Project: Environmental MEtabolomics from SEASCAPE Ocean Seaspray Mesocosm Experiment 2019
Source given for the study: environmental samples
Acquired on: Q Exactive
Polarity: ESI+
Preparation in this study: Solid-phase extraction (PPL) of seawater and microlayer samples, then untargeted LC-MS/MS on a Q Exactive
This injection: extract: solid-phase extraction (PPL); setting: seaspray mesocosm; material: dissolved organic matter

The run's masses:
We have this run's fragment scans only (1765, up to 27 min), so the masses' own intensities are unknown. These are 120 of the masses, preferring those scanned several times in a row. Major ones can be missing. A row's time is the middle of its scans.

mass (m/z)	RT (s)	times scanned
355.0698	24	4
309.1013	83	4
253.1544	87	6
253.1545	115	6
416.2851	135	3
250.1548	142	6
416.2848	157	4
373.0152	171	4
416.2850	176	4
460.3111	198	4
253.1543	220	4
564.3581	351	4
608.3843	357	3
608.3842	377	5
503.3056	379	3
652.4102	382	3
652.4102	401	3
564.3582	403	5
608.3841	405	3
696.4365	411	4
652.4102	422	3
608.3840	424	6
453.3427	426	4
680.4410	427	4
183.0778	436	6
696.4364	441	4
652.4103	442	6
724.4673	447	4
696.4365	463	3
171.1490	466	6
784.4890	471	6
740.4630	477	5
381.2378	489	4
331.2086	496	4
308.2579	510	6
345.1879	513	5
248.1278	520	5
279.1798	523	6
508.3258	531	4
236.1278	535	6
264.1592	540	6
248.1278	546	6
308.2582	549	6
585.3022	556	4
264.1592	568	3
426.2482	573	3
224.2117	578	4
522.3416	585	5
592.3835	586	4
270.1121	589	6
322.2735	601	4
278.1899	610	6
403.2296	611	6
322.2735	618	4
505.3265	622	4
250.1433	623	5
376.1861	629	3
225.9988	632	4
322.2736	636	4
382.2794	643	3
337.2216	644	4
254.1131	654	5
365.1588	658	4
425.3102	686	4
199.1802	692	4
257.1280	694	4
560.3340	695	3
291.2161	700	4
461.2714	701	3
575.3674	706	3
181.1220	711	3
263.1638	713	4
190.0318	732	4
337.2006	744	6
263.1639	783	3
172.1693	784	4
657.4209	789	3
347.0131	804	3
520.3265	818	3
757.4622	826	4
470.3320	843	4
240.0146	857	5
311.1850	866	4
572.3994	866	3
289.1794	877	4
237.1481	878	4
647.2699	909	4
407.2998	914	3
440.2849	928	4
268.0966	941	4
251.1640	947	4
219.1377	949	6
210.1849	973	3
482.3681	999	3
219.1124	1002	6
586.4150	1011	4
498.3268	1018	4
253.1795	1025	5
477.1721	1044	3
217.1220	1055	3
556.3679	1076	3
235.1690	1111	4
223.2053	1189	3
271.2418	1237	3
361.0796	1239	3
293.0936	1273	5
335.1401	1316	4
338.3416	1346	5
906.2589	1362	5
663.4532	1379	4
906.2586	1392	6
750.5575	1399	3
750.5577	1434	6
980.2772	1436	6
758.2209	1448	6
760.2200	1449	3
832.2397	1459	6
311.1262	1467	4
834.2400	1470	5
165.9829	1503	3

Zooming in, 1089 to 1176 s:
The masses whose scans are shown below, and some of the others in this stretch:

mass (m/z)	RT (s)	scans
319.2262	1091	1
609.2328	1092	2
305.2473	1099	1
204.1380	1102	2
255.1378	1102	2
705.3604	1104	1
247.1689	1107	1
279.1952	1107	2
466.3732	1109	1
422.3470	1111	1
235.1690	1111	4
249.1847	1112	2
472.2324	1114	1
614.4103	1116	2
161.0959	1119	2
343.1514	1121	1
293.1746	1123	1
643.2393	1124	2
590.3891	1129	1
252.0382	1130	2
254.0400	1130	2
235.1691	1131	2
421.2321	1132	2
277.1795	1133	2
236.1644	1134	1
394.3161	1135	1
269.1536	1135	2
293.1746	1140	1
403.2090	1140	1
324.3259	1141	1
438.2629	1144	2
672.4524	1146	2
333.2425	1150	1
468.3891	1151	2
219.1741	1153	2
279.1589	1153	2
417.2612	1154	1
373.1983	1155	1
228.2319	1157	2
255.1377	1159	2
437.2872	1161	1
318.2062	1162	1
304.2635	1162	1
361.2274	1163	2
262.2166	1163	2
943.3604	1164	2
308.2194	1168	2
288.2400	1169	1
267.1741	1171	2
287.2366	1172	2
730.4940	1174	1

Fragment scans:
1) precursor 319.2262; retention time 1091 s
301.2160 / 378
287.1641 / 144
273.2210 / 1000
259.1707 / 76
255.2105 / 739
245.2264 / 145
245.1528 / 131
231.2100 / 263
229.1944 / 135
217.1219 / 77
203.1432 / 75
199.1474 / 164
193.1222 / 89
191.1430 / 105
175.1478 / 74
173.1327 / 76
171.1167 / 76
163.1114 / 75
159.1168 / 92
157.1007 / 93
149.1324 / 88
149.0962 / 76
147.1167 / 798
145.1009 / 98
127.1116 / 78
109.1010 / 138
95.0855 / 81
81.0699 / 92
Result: Ion C20H31O3+, likely [M+H]+ of C20H30O3; structure open. Estimated probability 0.73.
Peaks:
  81.0699: C6H9+
  95.0855: C7H11+
  109.1010: C8H13+
  127.1116: C8H15O+
  145.1009: C11H13+
  147.1167: C11H15+
  149.0962: C10H13O+
  149.1324: C11H17+
  157.1007: C12H13+
  159.1168: C12H15+
  163.1114: C11H15O+
  171.1167: C13H15+
  173.1327: C13H17+
  175.1478: C13H19+
  191.1430: C13H19O+
  193.1222: C12H17O2+
  199.1474: C15H19+
  203.1432: C14H19O+
  217.1219: C14H17O2+
  229.1944: C17H25+ (C3H6O3 lost)
  231.2100: C17H27+ (C3H4O3 lost)
  245.1528: C16H21O2+ (C4H10O lost)
  245.2264: C18H29+ (C2H2O3 lost)
  255.2105: C19H27+ (CH2O2 + H2O lost)
  273.2210: C19H29O+ (CH2O2 lost)
  301.2160: C20H29O2+ (H2O lost)
Candidates for C20H30O3 [M+H]+, with the chance of each:
  Isosteviol, CC12CCC3C(CCC4C(C)(C(=O)O)CCCC34C)(CC1=O)C2: 0.19
  CC12CCC3C(CCC4C(C)(C(=O)O)CCCC43C)(C1)C(=O)C2: 0.08
  Steviol, C=C1CC23CCC4C(C)(C(=O)O)CCCC4(C)C2CCC1(O)C3: 0.05
  none of these: 0.68

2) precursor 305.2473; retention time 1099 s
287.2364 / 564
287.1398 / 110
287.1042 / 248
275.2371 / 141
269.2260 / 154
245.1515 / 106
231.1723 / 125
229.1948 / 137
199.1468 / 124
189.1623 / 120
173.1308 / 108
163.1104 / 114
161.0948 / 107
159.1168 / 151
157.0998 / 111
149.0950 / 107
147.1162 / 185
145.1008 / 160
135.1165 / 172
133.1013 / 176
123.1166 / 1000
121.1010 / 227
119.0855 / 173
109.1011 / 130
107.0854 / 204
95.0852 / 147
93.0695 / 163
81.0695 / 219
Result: Ion C20H33O2+, likely [M+H]+ of C20H32O2; structure open. Estimated probability 0.84.
Peaks:
  81.0695: C6H9+
  93.0695: C7H9+
  95.0852: C7H11+
  107.0854: C8H11+
  109.1011: C8H13+
  119.0855: C9H11+
  121.1010: C9H13+
  123.1166: C9H15+
  133.1013: C10H13+
  135.1165: C10H15+
  145.1008: C11H13+
  147.1162: C11H15+
  149.0950: C10H13O+
  159.1168: C12H15+
  161.0948: C11H13O+
  163.1104: C11H15O+
  229.1948: C17H25+ (C3H8O2 lost)
  269.2260: C20H29+ (2 H2O lost)
  275.2371: C19H31O+ (CH2O lost)
  287.2364: C20H31O+ (H2O lost)

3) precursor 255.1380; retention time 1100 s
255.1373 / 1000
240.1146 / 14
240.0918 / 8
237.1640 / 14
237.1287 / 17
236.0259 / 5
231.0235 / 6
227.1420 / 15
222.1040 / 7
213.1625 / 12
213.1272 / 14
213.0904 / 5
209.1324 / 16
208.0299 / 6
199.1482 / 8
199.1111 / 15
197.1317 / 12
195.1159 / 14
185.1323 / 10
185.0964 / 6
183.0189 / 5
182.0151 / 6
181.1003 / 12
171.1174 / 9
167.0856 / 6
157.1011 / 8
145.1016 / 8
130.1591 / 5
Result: The ion is C17H19O2+. Estimated probability 1.00.
Peaks:
  145.1016: C11H13+
  157.1011: C12H13+ (C5H6O2 lost)
  167.0856: C13H11+ (C4H8O2 lost)
  171.1174: C13H15+ (C4H4O2 lost)
  181.1003: C14H13+ (C3H6O2 lost)
  185.0964: C13H13O+ (C4H6O lost)
  185.1323: C14H17+ (C3H2O2 lost)
  195.1159: C15H15+ (C2H4O2 lost)
  197.1317: C15H17+ (C2H2O2 lost)
  199.1111: C14H15O+ (C3H4O lost)
  199.1482: C15H19+ (C2O2 lost)
  209.1324: C16H17+ (CH2O2 lost)
  213.0904: C14H13O2+ (C3H6 lost)
  213.1272: C15H17O+ (C2H2O lost)
  222.1040: C16H14O+•
  227.1420: C16H19O+ (CO lost)
  240.1146: C16H16O2+•
  255.1373: precursor

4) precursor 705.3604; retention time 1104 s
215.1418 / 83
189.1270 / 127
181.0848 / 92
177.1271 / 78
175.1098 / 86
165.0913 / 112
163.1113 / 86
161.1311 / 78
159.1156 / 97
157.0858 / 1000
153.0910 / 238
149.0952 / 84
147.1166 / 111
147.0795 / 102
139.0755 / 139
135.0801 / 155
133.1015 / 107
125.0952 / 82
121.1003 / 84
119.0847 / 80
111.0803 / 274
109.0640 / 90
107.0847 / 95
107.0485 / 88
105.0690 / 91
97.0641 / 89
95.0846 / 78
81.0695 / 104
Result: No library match. No formula scored well. By mass alone: 163.1113 C11H15O+, 157.0858 C8H13O3+, 153.0910 C9H13O2+, 147.1166 C11H15+, 139.0755 C8H11O2+, 135.0801 C9H11O+, 111.0803 C7H11O+, 107.0485 C7H7O+, 97.0641 C6H9O+, 81.0695 C6H9+.

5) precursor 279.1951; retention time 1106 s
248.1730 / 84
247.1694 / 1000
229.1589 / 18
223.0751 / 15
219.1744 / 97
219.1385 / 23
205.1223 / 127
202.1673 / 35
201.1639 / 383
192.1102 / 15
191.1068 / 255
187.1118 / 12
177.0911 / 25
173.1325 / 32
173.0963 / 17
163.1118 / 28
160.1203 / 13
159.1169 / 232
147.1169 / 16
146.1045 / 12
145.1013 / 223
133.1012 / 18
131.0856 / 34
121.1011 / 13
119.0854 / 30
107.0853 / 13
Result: The ion is C17H27O3+. Estimated probability 1.00.
Peaks:
  145.1013: C11H13+
  159.1169: C12H15+
  191.1068: C12H15O2+ (C5H12O lost)
  201.1639: C15H21+ (C2H6O3 lost)
  205.1223: C13H17O2+ (C4H10O lost)
  219.1744: C15H23O+ (C2H4O2 lost)
  247.1694: C16H23O2+ (CH4O lost)

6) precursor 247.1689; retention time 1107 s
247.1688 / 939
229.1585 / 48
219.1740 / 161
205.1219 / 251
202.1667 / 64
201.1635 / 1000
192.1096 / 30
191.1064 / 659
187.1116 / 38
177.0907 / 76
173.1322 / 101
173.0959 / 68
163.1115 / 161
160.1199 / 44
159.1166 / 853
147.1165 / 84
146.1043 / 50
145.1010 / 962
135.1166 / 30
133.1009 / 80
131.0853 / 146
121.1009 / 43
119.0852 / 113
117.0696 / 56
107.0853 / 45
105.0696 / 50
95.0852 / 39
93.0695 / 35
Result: The ion is C16H23O2+. Estimated probability 1.00.
Peaks:
  105.0696: C8H9+
  107.0853: C8H11+
  117.0696: C9H9+
  119.0852: C9H11+
  121.1009: C9H13+
  131.0853: C10H11+
  133.1009: C10H13+
  145.1010: C11H13+
  147.1165: C11H15+
  159.1166: C12H15+ (C4H8O2 lost)
  163.1115: C11H15O+ (C5H8O lost)
  173.0959: C12H13O+ (C4H10O lost)
  173.1322: C13H17+ (C3H6O2 lost)
  177.0907: C11H13O2+ (C5H10 lost)
  191.1064: C12H15O2+ (C4H8 lost)
  201.1635: C15H21+ (CH2O2 lost)
  205.1219: C13H17O2+ (C3H6 lost)
  219.1740: C15H23O+ (CO lost)
  229.1585: C16H21O+ (H2O lost)
  247.1688: precursor

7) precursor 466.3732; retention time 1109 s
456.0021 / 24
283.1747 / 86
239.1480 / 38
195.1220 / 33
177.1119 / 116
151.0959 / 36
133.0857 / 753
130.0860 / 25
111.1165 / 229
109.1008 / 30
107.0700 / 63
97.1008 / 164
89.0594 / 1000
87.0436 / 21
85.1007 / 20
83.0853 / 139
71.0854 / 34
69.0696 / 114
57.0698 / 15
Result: Ion C24H52NO7+, likely [M+NH4]+ of C24H48O7; structure open. Estimated probability 0.98. Class: Organooxygen compounds.
Peaks:
  69.0696: C5H9+
  83.0853: C6H11+
  97.1008: C7H13+
  107.0700: C4H11O3+
  111.1165: C8H15+
  283.1747: C12H27O7+
Candidates for C24H48O7 [M+NH4]+, with the chance of each:
  CCCCCCCCCCC=COCCOCCOCCOCCOCCOCCO (in silico): 0.08
  OCCOCCOCCOCCOCCOCCOC1CCCCCCCCCCC1 (in silico): 0.05
  none of these: 0.87

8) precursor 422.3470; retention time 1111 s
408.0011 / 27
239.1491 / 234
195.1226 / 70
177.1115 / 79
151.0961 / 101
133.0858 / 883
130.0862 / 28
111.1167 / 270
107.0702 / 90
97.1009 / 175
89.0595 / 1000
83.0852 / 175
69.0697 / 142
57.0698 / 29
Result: Ion C22H48NO6+, likely [M+NH4]+ of C22H44O6; structure open. Estimated probability 0.98.
Peaks:
  69.0697: C5H9+
  83.0852: C6H11+
  97.1009: C7H13+
  107.0702: C4H11O3+
  111.1167: C8H15+
  151.0961: C6H15O4+
  195.1226: C8H19O5+
  239.1491: C10H23O6+
Candidates for C22H44O6 [M+NH4]+, with the chance of each:
  CCCCCCC=CCCCCOCCOCCOCCOCCOCCO (in silico): 0.14
  none of these: 0.86

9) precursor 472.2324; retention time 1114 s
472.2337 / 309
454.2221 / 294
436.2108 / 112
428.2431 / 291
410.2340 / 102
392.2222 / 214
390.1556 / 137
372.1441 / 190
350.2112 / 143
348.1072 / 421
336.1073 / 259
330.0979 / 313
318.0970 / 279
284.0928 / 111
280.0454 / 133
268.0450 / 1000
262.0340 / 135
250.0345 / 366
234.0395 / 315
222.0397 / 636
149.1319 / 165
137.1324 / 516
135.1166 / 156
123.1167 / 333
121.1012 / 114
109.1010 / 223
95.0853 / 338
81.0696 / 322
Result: Ion C26H34NO7+, likely [M+H]+ of C26H33NO7; structure open. Estimated probability 0.95.
Peaks:
  81.0696: C6H9+
  95.0853: C7H11+
  109.1010: C8H13+
  121.1012: C9H13+
  123.1167: C9H15+
  135.1166: C10H15+
  137.1324: C10H17+
  149.1319: C11H17+
  222.0397: C10H8NO5+
  234.0395: C11H8NO5+
  250.0345: C11H8NO6+
  262.0340: C12H8NO6+
  268.0450: C11H10NO7+
  280.0454: C12H10NO7+
  318.0970: C16H16NO6+
  336.1073: C16H18NO7+
  348.1072: C17H18NO7+
  350.2112: C23H28NO2+
  372.1441: C20H22NO6+
  392.2222: C25H30NO3+ (CH4O4 lost)
  428.2431: C25H34NO5+ (CO2 lost)
  436.2108: C26H30NO5+ (2 H2O lost)
  454.2221: C26H32NO6+ (H2O lost)
  472.2337: precursor

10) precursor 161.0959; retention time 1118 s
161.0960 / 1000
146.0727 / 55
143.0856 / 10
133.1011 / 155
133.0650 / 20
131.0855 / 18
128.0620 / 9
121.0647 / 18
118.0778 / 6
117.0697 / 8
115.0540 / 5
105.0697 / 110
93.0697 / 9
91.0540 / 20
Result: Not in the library, but it fragments like 4-Phenyl-3-buten-2-one (CC(=O)C=Cc1ccccc1) offset by +14.0157 = +CH2. Ion C11H13O+, neutral C11H12O. Reads as one more CH2 (methylated form or homolog). The link is tentative.
Peaks:
  91.0540: C7H7+ (C4H6O lost)
  93.0697: C7H9+ (C4H4O lost)
  105.0697: C8H9+ (C3H4O lost)
  115.0540: C9H7+ (C2H6O lost)
  117.0697: C9H9+ (C2H4O lost)
  121.0647: C8H9O+ (C3H4 lost)
  131.0855: C10H11+ (CH2O lost)
  133.1011: C10H13+ (CO lost)
  143.0856: C11H11+ (H2O lost)
  146.0727: C10H10O+•
  161.0960: precursor

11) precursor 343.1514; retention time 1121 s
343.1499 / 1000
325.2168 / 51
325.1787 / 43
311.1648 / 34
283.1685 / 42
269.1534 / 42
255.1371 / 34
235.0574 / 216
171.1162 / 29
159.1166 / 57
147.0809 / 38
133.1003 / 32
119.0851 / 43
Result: Ion formula probably C18H24NaO5+. Estimated probability 0.71.
Peaks:
  119.0851: C9H11+
  133.1003: C10H13+
  147.0809: C10H11O+
  159.1166: C12H15+
  171.1162: C13H15+
  235.0574: C10H12NaO5+
  255.1371: C17H19O2+
  269.1534: C18H21O2+
  343.1499: precursor

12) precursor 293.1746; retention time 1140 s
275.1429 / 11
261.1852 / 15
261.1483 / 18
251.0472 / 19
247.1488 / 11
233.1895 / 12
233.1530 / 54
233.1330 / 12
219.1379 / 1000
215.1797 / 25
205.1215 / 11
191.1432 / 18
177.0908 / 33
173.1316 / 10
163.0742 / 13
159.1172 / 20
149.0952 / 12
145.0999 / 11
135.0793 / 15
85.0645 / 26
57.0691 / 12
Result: Ion C17H25O4+, likely [M+H]+ of C17H24O4; structure open. Estimated probability 0.90.
Peaks:
  219.1379: C14H19O2+ (C3H6O2 lost)
  233.1530: C15H21O2+ (C2H4O2 lost)

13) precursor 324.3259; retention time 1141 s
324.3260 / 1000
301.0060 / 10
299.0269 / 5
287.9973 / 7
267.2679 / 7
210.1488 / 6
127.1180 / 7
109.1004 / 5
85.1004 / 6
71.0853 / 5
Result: The ion is C21H42NO+. A better scan would help confirm this.

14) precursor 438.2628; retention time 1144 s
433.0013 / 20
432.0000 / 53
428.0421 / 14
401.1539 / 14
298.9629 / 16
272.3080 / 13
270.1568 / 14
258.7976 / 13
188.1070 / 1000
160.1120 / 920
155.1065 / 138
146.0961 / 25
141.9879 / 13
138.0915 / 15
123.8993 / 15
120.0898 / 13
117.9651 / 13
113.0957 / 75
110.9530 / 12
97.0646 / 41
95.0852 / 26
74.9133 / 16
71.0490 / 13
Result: Ion formula probably C27H36NO4+. Estimated probability 0.66.
Peaks:
  97.0646: C6H9O+
  113.0957: C7H13O+
  155.1065: C9H15O2+
  160.1120: C11H14N+
  188.1070: C12H14NO+

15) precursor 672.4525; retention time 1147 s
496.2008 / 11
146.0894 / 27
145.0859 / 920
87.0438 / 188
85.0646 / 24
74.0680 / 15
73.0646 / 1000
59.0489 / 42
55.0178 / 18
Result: Ion C32H66NO13+, likely [M+NH4]+ of C32H62O13; structure open. Estimated probability 0.88.
Peaks:
  59.0489: C3H7O+
  73.0646: C4H9O+
  87.0438: C4H7O2+
  145.0859: C7H13O3+

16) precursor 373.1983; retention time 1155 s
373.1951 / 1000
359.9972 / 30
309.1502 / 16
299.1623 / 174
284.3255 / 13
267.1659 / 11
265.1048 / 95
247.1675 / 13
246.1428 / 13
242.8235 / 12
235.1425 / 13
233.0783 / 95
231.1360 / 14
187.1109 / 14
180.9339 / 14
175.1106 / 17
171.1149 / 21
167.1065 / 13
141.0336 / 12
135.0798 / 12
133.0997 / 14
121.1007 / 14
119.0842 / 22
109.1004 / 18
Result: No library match. No formula scored well. By mass alone: 167.1065 C10H15O2+, 135.0798 C9H11O+, 121.1007 C9H13+.

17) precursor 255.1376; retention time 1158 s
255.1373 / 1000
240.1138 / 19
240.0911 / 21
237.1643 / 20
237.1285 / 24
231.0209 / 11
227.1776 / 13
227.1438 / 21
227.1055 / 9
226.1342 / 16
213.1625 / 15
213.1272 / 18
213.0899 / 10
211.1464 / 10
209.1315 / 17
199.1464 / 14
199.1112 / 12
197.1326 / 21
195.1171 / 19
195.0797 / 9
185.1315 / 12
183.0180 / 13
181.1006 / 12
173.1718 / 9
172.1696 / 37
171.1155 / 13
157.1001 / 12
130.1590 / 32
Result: The ion is C17H19O2+. A better scan would help confirm this.

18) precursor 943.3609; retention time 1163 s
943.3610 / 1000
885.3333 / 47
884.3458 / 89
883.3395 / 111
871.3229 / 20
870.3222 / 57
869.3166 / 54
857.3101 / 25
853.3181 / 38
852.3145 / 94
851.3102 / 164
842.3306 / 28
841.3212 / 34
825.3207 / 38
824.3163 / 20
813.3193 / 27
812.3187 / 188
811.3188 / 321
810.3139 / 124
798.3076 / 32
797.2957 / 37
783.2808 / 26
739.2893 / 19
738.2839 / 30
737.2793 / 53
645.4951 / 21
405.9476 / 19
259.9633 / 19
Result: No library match. No formula scored well. Neutral losses: C2H4O2 to 883.3395, C5H8O4 to 811.3188.

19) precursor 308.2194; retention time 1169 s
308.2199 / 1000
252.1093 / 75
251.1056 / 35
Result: The ion is C16H31NNaO3+. Another ion of the same compound would help confirm this.

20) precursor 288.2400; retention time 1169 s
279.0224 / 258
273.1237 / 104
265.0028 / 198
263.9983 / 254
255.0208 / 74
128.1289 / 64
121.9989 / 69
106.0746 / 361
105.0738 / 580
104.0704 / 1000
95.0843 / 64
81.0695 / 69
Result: Ion formula probably C20H31O+. The selected precursor is its M+1 isotope peak.

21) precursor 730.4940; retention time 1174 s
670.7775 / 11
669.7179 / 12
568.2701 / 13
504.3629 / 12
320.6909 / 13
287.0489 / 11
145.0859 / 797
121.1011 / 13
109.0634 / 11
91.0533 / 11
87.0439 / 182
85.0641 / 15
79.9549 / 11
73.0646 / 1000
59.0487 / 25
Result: Ion formula probably C35H72NO14+. Estimated probability 0.50.
Peaks:
  73.0646: C4H9O+
  87.0439: C4H7O2+
  145.0859: C7H13O3+

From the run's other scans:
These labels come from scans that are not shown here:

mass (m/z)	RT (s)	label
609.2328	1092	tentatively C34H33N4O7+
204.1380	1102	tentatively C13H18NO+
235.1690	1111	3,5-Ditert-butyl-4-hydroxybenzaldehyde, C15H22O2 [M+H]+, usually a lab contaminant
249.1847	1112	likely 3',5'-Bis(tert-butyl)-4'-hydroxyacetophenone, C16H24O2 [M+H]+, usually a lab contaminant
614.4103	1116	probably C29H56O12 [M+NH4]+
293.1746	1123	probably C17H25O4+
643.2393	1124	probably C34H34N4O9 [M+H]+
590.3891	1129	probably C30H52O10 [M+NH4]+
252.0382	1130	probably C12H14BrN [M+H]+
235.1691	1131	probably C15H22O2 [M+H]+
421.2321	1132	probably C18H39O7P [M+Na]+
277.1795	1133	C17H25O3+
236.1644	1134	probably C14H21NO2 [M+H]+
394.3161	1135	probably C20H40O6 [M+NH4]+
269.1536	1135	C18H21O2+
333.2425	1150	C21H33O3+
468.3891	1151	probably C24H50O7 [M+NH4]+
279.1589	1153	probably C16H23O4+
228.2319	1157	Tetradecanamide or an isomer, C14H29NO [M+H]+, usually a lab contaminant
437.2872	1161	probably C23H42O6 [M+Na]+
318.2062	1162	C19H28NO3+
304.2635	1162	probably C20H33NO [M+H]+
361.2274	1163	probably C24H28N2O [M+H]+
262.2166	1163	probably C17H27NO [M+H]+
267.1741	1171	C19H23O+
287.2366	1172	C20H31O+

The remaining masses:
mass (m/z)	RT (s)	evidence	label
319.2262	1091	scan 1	probably C20H30O3 [M+H]+
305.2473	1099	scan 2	probably C20H32O2 [M+H]+
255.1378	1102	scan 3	C17H19O2+
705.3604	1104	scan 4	not assigned
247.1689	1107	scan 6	C16H23O2+
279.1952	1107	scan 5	C17H27O3+
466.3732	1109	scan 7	probably C24H48O7 [M+NH4]+
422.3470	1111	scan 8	probably C22H44O6 [M+NH4]+
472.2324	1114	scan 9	probably C26H33NO7 [M+H]+
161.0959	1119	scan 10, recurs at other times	C11H13O+ (perhaps background, or a peak's tail)
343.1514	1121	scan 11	tentatively C18H24NaO5+
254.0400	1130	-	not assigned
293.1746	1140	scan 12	probably C17H24O4 [M+H]+
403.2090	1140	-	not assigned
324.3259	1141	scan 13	probably C21H42NO+
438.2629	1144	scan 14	tentatively C27H36NO4+
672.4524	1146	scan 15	probably C32H62O13 [M+NH4]+
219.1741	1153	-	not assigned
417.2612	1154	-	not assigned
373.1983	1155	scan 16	not assigned
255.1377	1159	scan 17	probably C17H19O2+
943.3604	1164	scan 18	not assigned
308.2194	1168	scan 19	probably C16H31NNaO3+
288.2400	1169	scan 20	perhaps an isotope peak of C20H31O+
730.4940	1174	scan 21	tentatively C35H72NO14+